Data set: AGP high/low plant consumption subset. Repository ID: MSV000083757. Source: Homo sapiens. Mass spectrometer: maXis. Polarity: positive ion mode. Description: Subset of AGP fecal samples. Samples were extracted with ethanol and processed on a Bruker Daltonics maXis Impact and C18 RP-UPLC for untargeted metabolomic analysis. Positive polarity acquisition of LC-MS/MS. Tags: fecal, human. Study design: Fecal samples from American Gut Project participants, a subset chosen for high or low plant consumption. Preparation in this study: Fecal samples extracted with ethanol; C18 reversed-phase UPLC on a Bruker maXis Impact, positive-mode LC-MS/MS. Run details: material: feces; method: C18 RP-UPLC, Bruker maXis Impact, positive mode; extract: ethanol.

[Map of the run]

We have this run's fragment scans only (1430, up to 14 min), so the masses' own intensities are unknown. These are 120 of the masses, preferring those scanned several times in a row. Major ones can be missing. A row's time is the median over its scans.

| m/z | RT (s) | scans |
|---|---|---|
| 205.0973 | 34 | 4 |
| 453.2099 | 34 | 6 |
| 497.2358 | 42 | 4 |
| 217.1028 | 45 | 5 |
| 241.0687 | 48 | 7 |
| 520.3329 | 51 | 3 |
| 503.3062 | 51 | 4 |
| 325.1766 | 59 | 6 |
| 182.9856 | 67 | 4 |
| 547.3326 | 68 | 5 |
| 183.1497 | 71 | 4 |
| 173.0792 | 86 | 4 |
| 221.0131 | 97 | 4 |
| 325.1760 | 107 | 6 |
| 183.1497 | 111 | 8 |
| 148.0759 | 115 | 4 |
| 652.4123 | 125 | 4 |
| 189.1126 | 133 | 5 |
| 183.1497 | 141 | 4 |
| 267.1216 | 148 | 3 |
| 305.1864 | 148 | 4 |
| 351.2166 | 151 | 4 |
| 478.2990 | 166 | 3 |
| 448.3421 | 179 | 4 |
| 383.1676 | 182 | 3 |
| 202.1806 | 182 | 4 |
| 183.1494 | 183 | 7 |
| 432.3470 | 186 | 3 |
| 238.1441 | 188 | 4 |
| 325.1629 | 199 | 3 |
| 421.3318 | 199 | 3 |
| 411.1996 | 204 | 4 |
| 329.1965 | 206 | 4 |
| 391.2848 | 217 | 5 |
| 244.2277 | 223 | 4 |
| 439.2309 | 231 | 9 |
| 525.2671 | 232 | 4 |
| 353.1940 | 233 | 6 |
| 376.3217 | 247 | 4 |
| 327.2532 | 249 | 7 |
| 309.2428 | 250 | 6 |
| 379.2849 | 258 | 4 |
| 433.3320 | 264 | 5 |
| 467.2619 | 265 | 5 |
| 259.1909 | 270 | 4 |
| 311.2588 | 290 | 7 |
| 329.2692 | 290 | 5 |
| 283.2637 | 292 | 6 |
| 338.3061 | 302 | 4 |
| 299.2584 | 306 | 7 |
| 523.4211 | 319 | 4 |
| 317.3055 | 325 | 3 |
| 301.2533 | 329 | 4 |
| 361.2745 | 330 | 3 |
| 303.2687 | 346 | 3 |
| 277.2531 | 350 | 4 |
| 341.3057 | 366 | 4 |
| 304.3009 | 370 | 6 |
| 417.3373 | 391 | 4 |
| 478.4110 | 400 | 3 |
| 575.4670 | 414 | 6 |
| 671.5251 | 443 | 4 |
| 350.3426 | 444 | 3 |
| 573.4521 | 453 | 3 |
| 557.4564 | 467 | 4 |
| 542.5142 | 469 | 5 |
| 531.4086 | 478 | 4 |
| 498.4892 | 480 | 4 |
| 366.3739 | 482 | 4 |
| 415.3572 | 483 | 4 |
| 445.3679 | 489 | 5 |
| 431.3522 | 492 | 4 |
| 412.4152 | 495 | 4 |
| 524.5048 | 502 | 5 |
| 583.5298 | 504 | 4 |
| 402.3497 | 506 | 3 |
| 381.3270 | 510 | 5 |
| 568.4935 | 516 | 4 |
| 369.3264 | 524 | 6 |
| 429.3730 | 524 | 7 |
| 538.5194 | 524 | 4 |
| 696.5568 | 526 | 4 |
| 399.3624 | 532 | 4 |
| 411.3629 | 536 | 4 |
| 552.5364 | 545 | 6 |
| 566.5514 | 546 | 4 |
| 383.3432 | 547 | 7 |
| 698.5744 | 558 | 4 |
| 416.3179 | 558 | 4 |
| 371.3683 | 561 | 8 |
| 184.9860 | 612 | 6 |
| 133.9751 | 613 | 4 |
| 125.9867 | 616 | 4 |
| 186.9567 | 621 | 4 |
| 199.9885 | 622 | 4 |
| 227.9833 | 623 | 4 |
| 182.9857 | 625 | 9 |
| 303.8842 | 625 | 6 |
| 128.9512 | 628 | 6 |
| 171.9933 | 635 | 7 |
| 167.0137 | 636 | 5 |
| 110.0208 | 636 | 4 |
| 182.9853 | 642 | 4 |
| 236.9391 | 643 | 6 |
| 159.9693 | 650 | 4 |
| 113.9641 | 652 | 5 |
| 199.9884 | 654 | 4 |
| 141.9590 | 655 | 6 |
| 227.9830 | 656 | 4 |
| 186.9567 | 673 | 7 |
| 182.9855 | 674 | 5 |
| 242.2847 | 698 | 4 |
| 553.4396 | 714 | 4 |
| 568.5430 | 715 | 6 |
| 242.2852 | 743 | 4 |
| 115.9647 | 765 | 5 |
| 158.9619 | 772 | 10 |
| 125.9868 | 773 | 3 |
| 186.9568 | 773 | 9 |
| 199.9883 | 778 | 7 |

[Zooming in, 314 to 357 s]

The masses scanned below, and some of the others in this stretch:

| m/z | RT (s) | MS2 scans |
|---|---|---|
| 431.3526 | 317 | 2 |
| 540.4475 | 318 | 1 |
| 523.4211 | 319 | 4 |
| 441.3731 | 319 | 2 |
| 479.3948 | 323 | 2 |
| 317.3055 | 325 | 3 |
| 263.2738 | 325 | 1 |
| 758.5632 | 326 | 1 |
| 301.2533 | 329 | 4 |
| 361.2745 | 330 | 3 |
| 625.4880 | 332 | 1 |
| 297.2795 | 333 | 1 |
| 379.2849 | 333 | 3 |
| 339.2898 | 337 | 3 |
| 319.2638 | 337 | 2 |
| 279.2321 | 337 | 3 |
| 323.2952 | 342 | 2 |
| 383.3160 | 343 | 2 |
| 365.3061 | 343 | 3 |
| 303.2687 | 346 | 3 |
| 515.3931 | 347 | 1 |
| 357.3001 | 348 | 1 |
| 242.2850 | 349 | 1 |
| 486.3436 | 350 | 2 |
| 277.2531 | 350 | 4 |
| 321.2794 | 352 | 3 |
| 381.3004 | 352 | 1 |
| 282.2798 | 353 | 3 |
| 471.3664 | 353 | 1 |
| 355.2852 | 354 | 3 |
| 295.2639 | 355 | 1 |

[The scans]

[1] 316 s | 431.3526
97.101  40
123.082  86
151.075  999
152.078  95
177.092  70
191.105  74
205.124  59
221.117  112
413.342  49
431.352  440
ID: Ion C28H47O3+, likely [M+H]+ of C28H46O3; structure open. Likely class: Prenol lipids.
Annotated peaks: 97.101: C7H13+; 123.082: C8H11O+; 151.075: C9H11O2+; 177.092: C11H13O2+; 205.124: C13H17O2+; 413.342: C28H45O2+; 431.352: C28H47O3+ (precursor)
Structure candidates for C28H46O3 [M+H]+, most likely first: 0.08 Cc1c(O)cc2c(c1C)OC(C)(C(=O)CCC(C)CCCC(C)CCCC(C)C)CC2 (in silico); 0.04 Cc1c(O)cc2c(c1C)OC(C)(CCCC(C)CCCC(C)CCCC(C)C)CC2=O; 0.88 not listed

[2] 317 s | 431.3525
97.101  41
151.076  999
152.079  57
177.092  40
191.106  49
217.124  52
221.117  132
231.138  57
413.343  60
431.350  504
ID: Ranked ion formulas (unconfirmed): C28H47O3+, score 0.94. Under C28H47O3+: assigned ions: 413.343 C28H45O2+, 221.117 C13H17O3+, 217.124 C14H17O2+, 177.092 C11H13O2+, 151.076 C9H11O2+, 97.101 C7H13+.

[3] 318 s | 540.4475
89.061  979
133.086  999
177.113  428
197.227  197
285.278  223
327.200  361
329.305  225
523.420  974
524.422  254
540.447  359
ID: Ion formula C28H62NO8+; adduct and structure open. Another ion of the same compound would help confirm this.
Annotated peaks: 197.227: C14H29+; 540.447: C28H62NO8+ (precursor)

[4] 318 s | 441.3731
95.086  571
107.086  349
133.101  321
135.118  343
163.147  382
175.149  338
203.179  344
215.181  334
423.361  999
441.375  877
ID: Ion formula C30H49O2+; adduct and structure open. Likely class: Prenol lipids.
Annotated peaks: 95.086: C7H11+; 107.086: C8H11+; 133.101: C10H13+; 135.118: C10H15+; 175.149: C13H19+; 215.181: C16H23+; 441.375: C30H49O2+ (precursor)

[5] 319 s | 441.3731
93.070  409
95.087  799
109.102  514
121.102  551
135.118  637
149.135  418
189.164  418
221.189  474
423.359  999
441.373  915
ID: Ion formula C30H49O2+; adduct and structure open.
Annotated peaks: 93.070: C7H9+; 95.087: C7H11+; 109.102: C8H13+; 121.102: C9H13+; 135.118: C10H15+; 189.164: C14H21+; 441.373: C30H49O2+ (precursor)

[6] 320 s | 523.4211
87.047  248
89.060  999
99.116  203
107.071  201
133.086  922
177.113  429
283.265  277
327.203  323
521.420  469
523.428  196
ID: Tentative composition C28H59O8+. Likely class: Organooxygen compounds.
Annotated peaks: 107.071: C4H11O3+; 283.265: C18H35O2+; 327.203: C14H31O8+; 523.428: C28H59O8+ (precursor)
Structure candidates for C28H58O8 [M+H]+, most likely first: 0.38 CCCCCCCCCCCCCCOCCOCCOCCOCCOCCOCCOCCO; 0.03 CC(C)(C)OCCCCCCCCCCCCOCCOCCOCCOCCOCCOCCO; 0.59 not listed

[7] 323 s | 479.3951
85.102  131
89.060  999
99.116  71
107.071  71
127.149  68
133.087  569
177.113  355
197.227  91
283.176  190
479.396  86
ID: Tentatively 3,6,9,12,15,18-Hexaoxadotriacontan-1-ol, CCCCCCCCCCCCCCOCCOCCOCCOCCOCCOCCO or a related isomer (C26H54O7, [M+H]+). Likely class: Organooxygen compounds.
Annotated peaks: 85.102: C6H13+; 99.116: C7H15+; 107.071: C4H11O3+; 127.149: C9H19+; 197.227: C14H29+; 283.176: C12H27O7+; 479.396: C26H55O7+ (precursor)
Structure candidates for C26H54O7 [M+H]+, most likely first: 0.36 3,6,9,12,15,18-Hexaoxadotriacontan-1-ol, CCCCCCCCCCCCCCOCCOCCOCCOCCOCCOCCO; 0.64 not listed

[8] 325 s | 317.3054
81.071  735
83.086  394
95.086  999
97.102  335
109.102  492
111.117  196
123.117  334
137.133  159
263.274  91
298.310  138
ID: Ion C19H41O3+, likely [M+H]+ of C19H40O3; structure open. Likely class: Fatty Acyls.
Annotated peaks: 81.071: C6H9+; 83.086: C6H11+; 95.086: C7H11+; 97.102: C7H13+; 109.102: C8H13+; 111.117: C8H15+; 123.117: C9H15+; 137.133: C10H17+; 263.274: C19H35+

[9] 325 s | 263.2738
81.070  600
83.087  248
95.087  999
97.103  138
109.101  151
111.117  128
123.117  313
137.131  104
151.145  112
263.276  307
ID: Ion formula C19H35+; adduct and structure open. Another ion of the same compound would help confirm this.
Annotated peaks: 81.070: C6H9+; 95.087: C7H11+; 109.101: C8H13+; 111.117: C8H15+; 123.117: C9H15+; 263.276: C19H35+ (precursor)

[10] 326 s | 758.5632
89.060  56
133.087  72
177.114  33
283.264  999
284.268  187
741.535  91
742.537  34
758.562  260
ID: [M+NH4]+ of C38H76O13; probably CCCCCCCCCCCCCCCC(=O)OCCOCCOCCOCCOCCOCCOCCOCCOCCOCCOCCO or a near isomer. Likely class: Fatty Acyls.
Annotated peaks: 89.060: C4H9O2+; 133.087: C6H13O3+; 283.264: C18H35O2+; 758.562: C38H80NO13+ (precursor)

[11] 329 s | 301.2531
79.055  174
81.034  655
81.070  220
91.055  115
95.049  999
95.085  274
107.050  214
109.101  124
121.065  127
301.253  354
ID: Ion formula C21H33O+; adduct and structure open.
Annotated peaks: 79.055: C6H7+; 81.034: C5H5O+; 81.070: C6H9+; 91.055: C7H7+; 95.049: C6H7O+; 95.085: C7H11+; 107.050: C7H7O+; 109.101: C8H13+; 121.065: C8H9O+; 301.253: C21H33O+ (precursor)
Structure candidates, most likely first: 0.44 2-[(1E,8Z,11Z)-heptadeca-1,8,11-trienyl]furan, CCCCCC=CCC=CCCCCCC=Cc1ccco1 as [M+H]+; 0.09 1,4-Epoxy-16-hydroxyheneicos-1,3,12,14-tetraene, CCCCCC(O)C=CC=CCCCCCCCc1ccco1 as [M+H-H2O]+; 0.47 not listed

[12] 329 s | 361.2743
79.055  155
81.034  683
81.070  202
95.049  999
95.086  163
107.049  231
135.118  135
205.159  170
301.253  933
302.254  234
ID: Tentative composition C23H37O3+.
Annotated peaks: 79.055: C6H7+; 81.034: C5H5O+; 81.070: C6H9+; 95.049: C6H7O+; 95.086: C7H11+; 107.049: C7H7O+; 135.118: C10H15+; 205.159: C14H21O+; 301.253: C21H33O+

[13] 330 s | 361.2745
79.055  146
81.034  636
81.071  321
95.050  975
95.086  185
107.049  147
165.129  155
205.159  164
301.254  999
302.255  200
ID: Tentative composition C23H37O3+.
Annotated peaks: 79.055: C6H7+; 81.034: C5H5O+; 81.071: C6H9+; 95.050: C6H7O+; 95.086: C7H11+; 107.049: C7H7O+; 165.129: C11H17O+; 205.159: C14H21O+; 301.254: C21H33O+

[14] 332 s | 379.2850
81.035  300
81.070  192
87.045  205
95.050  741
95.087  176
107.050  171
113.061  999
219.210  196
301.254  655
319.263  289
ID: Tentatively Persenone A, CCCCCC=CCC=CCCCCCC=CC(=O)CC(O)COC(C)=O or a related isomer (C23H38O4, [M+H]+).
Annotated peaks: 81.035: C5H5O+; 81.070: C6H9+; 87.045: C4H7O2+; 95.050: C6H7O+; 107.050: C7H7O+; 113.061: C6H9O2+; 301.254: C21H33O+

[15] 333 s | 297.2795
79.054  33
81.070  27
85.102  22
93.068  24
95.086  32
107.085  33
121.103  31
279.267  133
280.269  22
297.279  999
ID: Ion formula C19H37O2+; adduct and structure open.

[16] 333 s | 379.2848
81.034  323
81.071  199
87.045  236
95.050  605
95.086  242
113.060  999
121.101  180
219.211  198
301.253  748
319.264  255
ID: Tentatively Persenone A, CCCCCC=CCC=CCCCCCC=CC(=O)CC(O)COC(C)=O or a related isomer (C23H38O4, [M+H]+).
Annotated peaks: 81.034: C5H5O+; 81.071: C6H9+; 87.045: C4H7O2+; 95.050: C6H7O+; 95.086: C7H11+; 113.060: C6H9O2+; 121.101: C9H13+; 219.211: C16H27+; 301.253: C21H33O+; 319.264: C21H35O2+

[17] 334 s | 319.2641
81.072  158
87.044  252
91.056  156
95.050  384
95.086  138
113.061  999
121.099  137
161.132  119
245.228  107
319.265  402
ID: Tentative composition C21H35O2+. Another ion of the same compound would help confirm this.

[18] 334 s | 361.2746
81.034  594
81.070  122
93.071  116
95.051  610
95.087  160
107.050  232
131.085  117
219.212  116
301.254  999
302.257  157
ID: Elutes with scan 14, and together they fit one molecule, C23H38O4, as [M+H]+ there and [M+H-H2O]+ here. So this ion is probably C23H37O3+.
Annotated peaks: 81.034: C5H5O+; 81.070: C6H9+; 93.071: C7H9+; 95.051: C6H7O+; 107.050: C7H7O+; 219.212: C16H27+; 301.254: C21H33O+

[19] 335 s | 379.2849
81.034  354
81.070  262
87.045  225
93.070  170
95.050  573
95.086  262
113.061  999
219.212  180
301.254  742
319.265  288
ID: Tentatively Persenone A, CCCCCC=CCC=CCCCCCC=CC(=O)CC(O)COC(C)=O or a related isomer (C23H38O4, [M+H]+).
Annotated peaks: 81.034: C5H5O+; 81.070: C6H9+; 87.045: C4H7O2+; 93.070: C7H9+; 95.050: C6H7O+; 95.086: C7H11+; 113.061: C6H9O2+; 219.212: C16H27+; 301.254: C21H33O+; 319.265: C21H35O2+

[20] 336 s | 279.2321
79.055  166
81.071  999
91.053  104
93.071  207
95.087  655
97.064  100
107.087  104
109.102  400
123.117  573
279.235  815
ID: Low-mass fragments fit 123.117 C9H15+, 109.102 C8H13+, 79.055 C6H7+.

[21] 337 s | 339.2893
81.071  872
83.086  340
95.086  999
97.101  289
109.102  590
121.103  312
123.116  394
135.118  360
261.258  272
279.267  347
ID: Ion C21H39O3+, likely [M+H-H2O]+ of C21H40O4; structure open. Likely class: Glycerolipids.
Annotated peaks: 81.071: C6H9+; 83.086: C6H11+; 95.086: C7H11+; 97.101: C7H13+; 109.102: C8H13+; 121.103: C9H13+; 135.118: C10H15+; 261.258: C19H33+

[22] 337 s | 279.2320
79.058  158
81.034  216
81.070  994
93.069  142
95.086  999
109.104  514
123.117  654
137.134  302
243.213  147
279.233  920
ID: Likely the lipid FA 18:3 (C18H30O2, [M+H]+).
Annotated peaks: 81.034: C5H5O+; 81.070: C6H9+; 95.086: C7H11+; 123.117: C9H15+; 137.134: C10H17+; 243.213: C18H27+; 279.233: C18H31O2+ (precursor)

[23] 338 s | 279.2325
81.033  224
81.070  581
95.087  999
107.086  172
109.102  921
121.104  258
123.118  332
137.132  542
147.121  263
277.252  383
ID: Low-mass fragments fit 109.102 C8H13+, 107.086 C8H11+, 81.033 C5H5O+.

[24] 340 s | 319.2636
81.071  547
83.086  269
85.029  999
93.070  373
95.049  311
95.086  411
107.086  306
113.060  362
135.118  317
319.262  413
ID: Ion formula C21H35O2+; adduct and structure open.
Annotated peaks: 81.071: C6H9+; 83.086: C6H11+; 85.029: C4H5O2+; 93.070: C7H9+; 95.049: C6H7O+; 95.086: C7H11+; 107.086: C8H11+; 113.060: C6H9O2+; 135.118: C10H15+; 319.262: C21H35O2+ (precursor)
Structure candidates for C21H34O2 [M+H]+, most likely first: 0.26 1-Hydroxy-2,5,12,15-heneicosatetraen-4-one, CCCCCC=CCC=CCCCCCC=CC(=O)C=CCO; 0.05 henicosa-12,15,18-triene-2,4-dione, CCC=CCC=CCC=CCCCCCCCC(=O)CC(C)=O; 0.69 not listed

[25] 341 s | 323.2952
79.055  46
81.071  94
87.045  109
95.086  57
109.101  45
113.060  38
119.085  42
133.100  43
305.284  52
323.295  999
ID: Ion formula C21H39O2+; adduct and structure open.
Annotated peaks: 79.055: C6H7+; 81.071: C6H9+; 87.045: C4H7O2+; 95.086: C7H11+; 109.101: C8H13+; 113.060: C6H9O2+; 119.085: C9H11+; 323.295: C21H39O2+ (precursor)

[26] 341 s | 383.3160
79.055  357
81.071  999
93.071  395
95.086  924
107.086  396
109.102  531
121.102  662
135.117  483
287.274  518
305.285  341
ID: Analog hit: Avocadene 2-acetate | C=CCCCCCCCCCCCC(O)CC(CO)OC(C)=O | [M+H]+ | delta +54.0470 | +C4H6. That gives C23H42O4 ([M+H]+). The formula is firmer than the structure.
Annotated peaks: 79.055: C6H7+; 81.071: C6H9+; 93.071: C7H9+; 95.086: C7H11+; 107.086: C8H11+; 109.102: C8H13+; 121.102: C9H13+; 135.117: C10H15+; 287.274: C21H35+; 305.285: C21H37O+

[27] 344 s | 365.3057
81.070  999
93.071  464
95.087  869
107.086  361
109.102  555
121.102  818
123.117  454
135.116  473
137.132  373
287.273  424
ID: Elutes with scan 26, and the two masses fit one molecule, C23H42O4, as [M+H]+ there and [M+H-H2O]+ here. That would make the ion C23H41O3+.
Annotated peaks: 81.070: C6H9+; 93.071: C7H9+; 107.086: C8H11+; 109.102: C8H13+; 121.102: C9H13+; 123.117: C9H15+; 137.132: C10H17+

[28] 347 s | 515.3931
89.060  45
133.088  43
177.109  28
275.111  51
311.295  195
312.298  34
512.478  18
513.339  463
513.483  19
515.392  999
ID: Ion formula C27H56NaO7+; adduct and structure open. Another ion of the same compound would help confirm this.

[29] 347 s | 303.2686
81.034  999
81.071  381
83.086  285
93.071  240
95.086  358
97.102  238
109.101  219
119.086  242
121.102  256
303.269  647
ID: Ion formula C21H35O+; adduct and structure open.
Annotated peaks: 81.034: C5H5O+; 81.071: C6H9+; 83.086: C6H11+; 93.071: C7H9+; 95.086: C7H11+; 97.102: C7H13+; 109.101: C8H13+; 119.086: C9H11+; 121.102: C9H13+; 303.269: C21H35O+ (precursor)

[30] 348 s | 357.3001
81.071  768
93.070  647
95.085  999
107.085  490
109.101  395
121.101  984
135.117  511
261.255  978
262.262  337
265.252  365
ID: Low-mass fragments fit 135.117 C10H15+, 121.101 C9H13+, 93.070 C7H9+, 81.071 C6H9+.

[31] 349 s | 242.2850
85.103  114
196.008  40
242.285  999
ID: Tentative composition C16H36N+. A better scan would help confirm this.

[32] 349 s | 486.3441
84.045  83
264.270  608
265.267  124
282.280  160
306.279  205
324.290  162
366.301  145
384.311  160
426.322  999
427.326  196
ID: Ion formula C26H48NO7+; adduct and structure open.

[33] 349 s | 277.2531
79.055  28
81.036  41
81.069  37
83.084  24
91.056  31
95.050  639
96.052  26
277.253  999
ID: Ion C19H33O+, likely [M+H]+ of C19H32O; structure open. A better scan would help confirm this.
Annotated peaks: 79.055: C6H7+; 81.069: C6H9+; 95.050: C6H7O+; 277.253: C19H33O+ (precursor)
Structure candidates for C19H32O [M+H]+, most likely first: 0.34 3-tridecylphenol, CCCCCCCCCCCCCc1cccc(O)c1; 0.09 2-[(E)-pentadec-1-enyl]furan, CCCCCCCCCCCCCC=Cc1ccco1; 0.57 not listed

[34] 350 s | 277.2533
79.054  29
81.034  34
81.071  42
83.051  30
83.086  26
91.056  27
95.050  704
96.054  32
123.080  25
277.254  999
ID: Ion formula C19H33O+; adduct and structure open.
Annotated peaks: 79.054: C6H7+; 81.034: C5H5O+; 95.050: C6H7O+; 277.254: C19H33O+ (precursor)
Structure candidates for C19H32O [M+H]+, most likely first: 0.11 2-pentadec-14-enylfuran, C=CCCCCCCCCCCCCCc1ccco1; 0.89 not listed

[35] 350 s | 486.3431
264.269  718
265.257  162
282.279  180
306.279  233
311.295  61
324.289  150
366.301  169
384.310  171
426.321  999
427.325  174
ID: Ion formula C26H48NO7+; adduct and structure open. A better scan would help confirm this.

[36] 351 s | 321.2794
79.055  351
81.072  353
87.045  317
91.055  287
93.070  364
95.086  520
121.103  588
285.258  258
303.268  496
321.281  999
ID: A weak lead: FA 21:3, C21H36O2, [M+H]+.
Annotated peaks: 79.055: C6H7+; 87.045: C4H7O2+; 91.055: C7H7+; 93.070: C7H9+; 95.086: C7H11+; 121.103: C9H13+; 285.258: C21H33+; 321.281: C21H37O2+ (precursor)

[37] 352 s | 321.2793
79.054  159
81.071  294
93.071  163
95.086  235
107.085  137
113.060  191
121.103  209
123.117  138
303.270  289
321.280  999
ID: A weak lead: FA 21:3, C21H36O2, [M+H]+.
Annotated peaks: 79.054: C6H7+; 81.071: C6H9+; 93.071: C7H9+; 95.086: C7H11+; 107.085: C8H11+; 113.060: C6H9O2+; 123.117: C9H15+; 303.270: C21H35O+; 321.280: C21H37O2+ (precursor)

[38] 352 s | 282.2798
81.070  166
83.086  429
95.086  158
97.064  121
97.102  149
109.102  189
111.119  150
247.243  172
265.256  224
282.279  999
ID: Ion C18H36NO+, likely [M+H]+ of C18H35NO; structure open.
Annotated peaks: 81.070: C6H9+; 83.086: C6H11+; 95.086: C7H11+; 97.102: C7H13+; 109.102: C8H13+; 247.243: C18H31+; 282.279: C18H36NO+ (precursor)

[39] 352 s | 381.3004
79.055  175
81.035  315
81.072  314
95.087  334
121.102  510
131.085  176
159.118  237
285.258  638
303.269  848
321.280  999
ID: Tentative composition C23H41O4+.
Annotated peaks: 79.055: C6H7+; 81.035: C5H5O+; 95.087: C7H11+; 121.102: C9H13+; 159.118: C12H15+; 303.269: C21H35O+; 321.280: C21H37O2+
Structure candidates for C23H40O4 [M+H]+, most likely first: 0.16 Persin, CCCCCC=CCC=CCCCCCCCC(=O)CC(O)COC(C)=O; 0.84 not listed

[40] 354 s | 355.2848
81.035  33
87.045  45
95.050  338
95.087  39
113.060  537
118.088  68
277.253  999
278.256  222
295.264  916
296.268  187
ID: Ion C21H39O4+, likely [M+H]+ of C21H38O4; structure open.
Annotated peaks: 87.045: C4H7O2+; 95.050: C6H7O+; 113.060: C6H9O2+; 277.253: C19H33O+; 295.264: C19H35O2+
Structure candidates for C21H38O4 [M+H]+, most likely first: 0.45 Persenone B, CCCCCCCCCCCCCC=CC(=O)CC(O)COC(C)=O; 0.03 C=CCCCCCCCC(O)C1CC(OC(C)=O)C(CCCCC)O1; 0.52 not listed

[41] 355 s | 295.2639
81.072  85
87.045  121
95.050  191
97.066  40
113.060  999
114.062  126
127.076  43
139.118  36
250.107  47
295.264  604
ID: Ion formula C19H35O2+; adduct and structure open. Another ion of the same compound would help confirm this.
Annotated peaks: 87.045: C4H7O2+; 95.050: C6H7O+; 97.066: C6H9O+; 113.060: C6H9O2+; 127.076: C7H11O2+; 295.264: C19H35O2+ (precursor)

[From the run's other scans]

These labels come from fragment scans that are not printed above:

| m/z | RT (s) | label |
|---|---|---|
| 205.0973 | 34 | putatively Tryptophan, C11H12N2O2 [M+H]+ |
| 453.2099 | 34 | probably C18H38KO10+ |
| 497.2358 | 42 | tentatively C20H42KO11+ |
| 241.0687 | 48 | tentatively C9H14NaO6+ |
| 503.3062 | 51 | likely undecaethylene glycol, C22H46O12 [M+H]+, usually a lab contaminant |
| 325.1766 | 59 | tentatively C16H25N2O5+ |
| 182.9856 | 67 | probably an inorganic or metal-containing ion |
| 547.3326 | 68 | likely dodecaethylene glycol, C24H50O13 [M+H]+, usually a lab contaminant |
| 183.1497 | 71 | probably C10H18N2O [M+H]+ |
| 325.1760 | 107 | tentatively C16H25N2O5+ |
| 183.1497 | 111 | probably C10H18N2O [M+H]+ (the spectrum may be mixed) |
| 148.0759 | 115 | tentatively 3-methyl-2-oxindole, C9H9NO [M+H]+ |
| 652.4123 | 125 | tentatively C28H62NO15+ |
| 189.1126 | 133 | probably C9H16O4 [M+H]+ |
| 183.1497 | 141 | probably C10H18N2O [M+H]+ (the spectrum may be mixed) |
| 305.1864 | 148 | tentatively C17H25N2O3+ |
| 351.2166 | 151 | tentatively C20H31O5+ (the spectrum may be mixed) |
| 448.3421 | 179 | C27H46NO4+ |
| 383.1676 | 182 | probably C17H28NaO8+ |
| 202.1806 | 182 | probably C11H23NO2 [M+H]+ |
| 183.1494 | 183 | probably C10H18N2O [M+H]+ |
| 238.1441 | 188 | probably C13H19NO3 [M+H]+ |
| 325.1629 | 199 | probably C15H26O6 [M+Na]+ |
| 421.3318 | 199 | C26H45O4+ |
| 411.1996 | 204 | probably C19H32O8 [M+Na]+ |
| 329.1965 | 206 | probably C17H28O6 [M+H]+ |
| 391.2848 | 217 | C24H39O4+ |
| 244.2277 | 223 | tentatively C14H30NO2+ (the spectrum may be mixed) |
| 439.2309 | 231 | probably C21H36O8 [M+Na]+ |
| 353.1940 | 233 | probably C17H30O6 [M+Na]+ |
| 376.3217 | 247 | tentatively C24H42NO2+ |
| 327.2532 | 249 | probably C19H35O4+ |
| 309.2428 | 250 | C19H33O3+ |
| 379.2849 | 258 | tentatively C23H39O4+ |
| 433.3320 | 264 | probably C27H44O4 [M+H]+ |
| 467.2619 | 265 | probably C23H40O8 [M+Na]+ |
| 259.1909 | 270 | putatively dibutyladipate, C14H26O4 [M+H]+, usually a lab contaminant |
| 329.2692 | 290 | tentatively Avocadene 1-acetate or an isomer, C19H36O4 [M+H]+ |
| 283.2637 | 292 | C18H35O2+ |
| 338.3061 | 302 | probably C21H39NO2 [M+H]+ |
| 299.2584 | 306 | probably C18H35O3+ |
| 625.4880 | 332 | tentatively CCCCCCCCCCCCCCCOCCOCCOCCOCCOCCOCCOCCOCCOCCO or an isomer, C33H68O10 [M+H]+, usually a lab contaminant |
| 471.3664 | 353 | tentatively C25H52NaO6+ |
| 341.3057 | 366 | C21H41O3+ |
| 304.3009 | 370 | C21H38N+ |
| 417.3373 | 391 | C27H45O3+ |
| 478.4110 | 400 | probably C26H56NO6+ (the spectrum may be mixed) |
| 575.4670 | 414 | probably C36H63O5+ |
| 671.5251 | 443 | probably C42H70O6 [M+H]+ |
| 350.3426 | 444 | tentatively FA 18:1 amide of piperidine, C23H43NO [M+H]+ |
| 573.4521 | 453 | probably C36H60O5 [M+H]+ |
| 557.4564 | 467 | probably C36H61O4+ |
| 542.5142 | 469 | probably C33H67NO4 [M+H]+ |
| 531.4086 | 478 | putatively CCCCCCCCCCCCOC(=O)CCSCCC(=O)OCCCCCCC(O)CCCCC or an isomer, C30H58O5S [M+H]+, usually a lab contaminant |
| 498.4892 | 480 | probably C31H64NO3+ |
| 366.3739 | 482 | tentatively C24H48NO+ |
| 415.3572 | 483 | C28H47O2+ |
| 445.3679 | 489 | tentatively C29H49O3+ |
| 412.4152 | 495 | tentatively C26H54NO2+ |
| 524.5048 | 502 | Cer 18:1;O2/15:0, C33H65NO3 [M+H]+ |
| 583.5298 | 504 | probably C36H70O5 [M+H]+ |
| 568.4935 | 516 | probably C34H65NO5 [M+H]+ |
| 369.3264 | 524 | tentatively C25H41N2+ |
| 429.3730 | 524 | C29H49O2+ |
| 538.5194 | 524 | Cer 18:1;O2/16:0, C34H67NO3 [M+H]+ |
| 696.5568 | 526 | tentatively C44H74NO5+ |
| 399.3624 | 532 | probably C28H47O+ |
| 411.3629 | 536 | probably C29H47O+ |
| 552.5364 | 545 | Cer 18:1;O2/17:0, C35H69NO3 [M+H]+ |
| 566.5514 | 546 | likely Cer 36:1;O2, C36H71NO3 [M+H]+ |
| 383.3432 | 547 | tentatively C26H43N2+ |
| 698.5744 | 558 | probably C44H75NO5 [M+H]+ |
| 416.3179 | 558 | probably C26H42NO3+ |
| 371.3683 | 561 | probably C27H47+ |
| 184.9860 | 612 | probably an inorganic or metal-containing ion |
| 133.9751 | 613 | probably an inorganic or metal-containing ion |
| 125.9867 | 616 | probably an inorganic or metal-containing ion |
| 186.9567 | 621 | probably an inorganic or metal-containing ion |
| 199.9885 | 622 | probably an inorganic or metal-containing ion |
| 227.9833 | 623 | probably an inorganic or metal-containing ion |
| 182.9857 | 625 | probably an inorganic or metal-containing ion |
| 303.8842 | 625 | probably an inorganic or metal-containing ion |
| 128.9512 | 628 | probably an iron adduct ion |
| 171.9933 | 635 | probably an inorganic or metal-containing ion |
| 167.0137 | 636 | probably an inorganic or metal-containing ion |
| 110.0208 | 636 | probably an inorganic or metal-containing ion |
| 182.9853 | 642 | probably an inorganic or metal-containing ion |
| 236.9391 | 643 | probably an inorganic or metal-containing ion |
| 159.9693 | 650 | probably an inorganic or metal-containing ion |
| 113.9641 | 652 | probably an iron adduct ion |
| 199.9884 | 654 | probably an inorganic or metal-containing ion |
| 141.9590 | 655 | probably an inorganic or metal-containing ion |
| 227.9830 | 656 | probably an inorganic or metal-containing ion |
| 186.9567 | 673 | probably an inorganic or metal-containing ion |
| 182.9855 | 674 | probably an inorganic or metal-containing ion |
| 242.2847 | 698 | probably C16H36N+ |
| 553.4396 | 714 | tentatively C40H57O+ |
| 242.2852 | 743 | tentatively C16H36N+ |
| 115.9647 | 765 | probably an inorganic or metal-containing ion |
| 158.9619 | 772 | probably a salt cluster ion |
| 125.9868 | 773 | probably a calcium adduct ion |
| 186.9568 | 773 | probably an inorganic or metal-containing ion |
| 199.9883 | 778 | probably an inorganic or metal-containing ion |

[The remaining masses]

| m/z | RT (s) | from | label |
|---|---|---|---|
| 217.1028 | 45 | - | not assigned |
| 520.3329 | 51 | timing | probably [M+NH4]+ of the molecule that gives 503.3062 (likely undecaethylene glycol), usually a lab contaminant |
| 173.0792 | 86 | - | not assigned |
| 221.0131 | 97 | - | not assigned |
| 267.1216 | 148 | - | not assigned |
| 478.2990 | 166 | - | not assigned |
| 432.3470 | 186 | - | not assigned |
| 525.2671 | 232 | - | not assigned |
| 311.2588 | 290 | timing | probably [M+H-H2O]+ of the molecule that gives 329.2692 (tentatively Avocadene 1-acetate or an isomer) |
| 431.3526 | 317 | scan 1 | probably C28H46O3 [M+H]+ |
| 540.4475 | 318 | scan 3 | probably C28H62NO8+ |
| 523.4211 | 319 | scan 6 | tentatively C28H59O8+ |
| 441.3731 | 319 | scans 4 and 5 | C30H49O2+ |
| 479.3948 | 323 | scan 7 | tentatively 3,6,9,12,15,18-Hexaoxadotriacontan-1-ol or an isomer, C26H54O7 [M+H]+, usually a lab contaminant |
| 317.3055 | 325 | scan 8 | probably C19H40O3 [M+H]+ |
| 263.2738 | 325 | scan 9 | probably C19H35+ |
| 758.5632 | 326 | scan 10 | likely CCCCCCCCCCCCCCCC(=O)OCCOCCOCCOCCOCCOCCOCCOCCOCCOCCOCCO or an isomer, C38H76O13 [M+NH4]+, usually a lab contaminant |
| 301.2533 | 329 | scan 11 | C21H33O+ |
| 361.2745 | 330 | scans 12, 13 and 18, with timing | probably [M+H-H2O]+ of the molecule that gives 379.2849 (tentatively Persenone A or an isomer) |
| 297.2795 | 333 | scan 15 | probably C19H37O2+ |
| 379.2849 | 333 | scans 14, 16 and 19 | tentatively Persenone A or an isomer, C23H38O4 [M+H]+ |
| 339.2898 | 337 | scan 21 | probably C21H40O4 [M+H-H2O]+ |
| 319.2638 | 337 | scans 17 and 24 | tentatively C21H35O2+ |
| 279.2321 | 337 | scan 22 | likely FA 18:3, C18H30O2 [M+H]+ |
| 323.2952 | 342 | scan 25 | C21H39O2+ |
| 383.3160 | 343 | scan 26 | probably C23H42O4 [M+H]+ |
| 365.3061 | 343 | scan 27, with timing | probably [M+H-H2O]+ of the molecule that gives 383.3160 (C23H42O4) |
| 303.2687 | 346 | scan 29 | C21H35O+ |
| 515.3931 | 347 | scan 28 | probably C27H56NaO7+ |
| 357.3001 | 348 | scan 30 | not assigned |
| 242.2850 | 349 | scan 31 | tentatively C16H36N+ |
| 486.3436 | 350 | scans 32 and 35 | probably C26H48NO7+ |
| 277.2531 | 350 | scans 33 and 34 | probably C19H32O [M+H]+ |
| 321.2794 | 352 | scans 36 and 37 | tentatively FA 21:3, C21H36O2 [M+H]+ |
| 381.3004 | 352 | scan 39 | tentatively C23H41O4+ |
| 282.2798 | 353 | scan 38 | probably C18H35NO [M+H]+ |
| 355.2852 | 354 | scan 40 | probably C21H38O4 [M+H]+ |
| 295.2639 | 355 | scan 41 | probably C19H35O2+ |
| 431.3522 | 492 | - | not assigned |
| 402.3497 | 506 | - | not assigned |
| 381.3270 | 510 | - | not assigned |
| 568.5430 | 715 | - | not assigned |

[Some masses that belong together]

- At 51 s, 2 masses probably come from one molecule, likely undecaethylene glycol (C22H46O12), usually a lab contaminant: 503.3062 [M+H]+ and 520.3329 [M+NH4]+.
- At 290 s, 2 masses probably come from one molecule, tentatively Avocadene 1-acetate or an isomer (C19H36O4): 329.2692 [M+H]+ and 311.2588 [M+H-H2O]+.
- At 333 s, 2 masses probably come from one molecule, tentatively Persenone A or an isomer (C23H38O4): 379.2849 [M+H]+ and 361.2745 [M+H-H2O]+.
- At 343 s, 2 masses probably come from one molecule, C23H42O4: 383.3160 [M+H]+ and 365.3061 [M+H-H2O]+.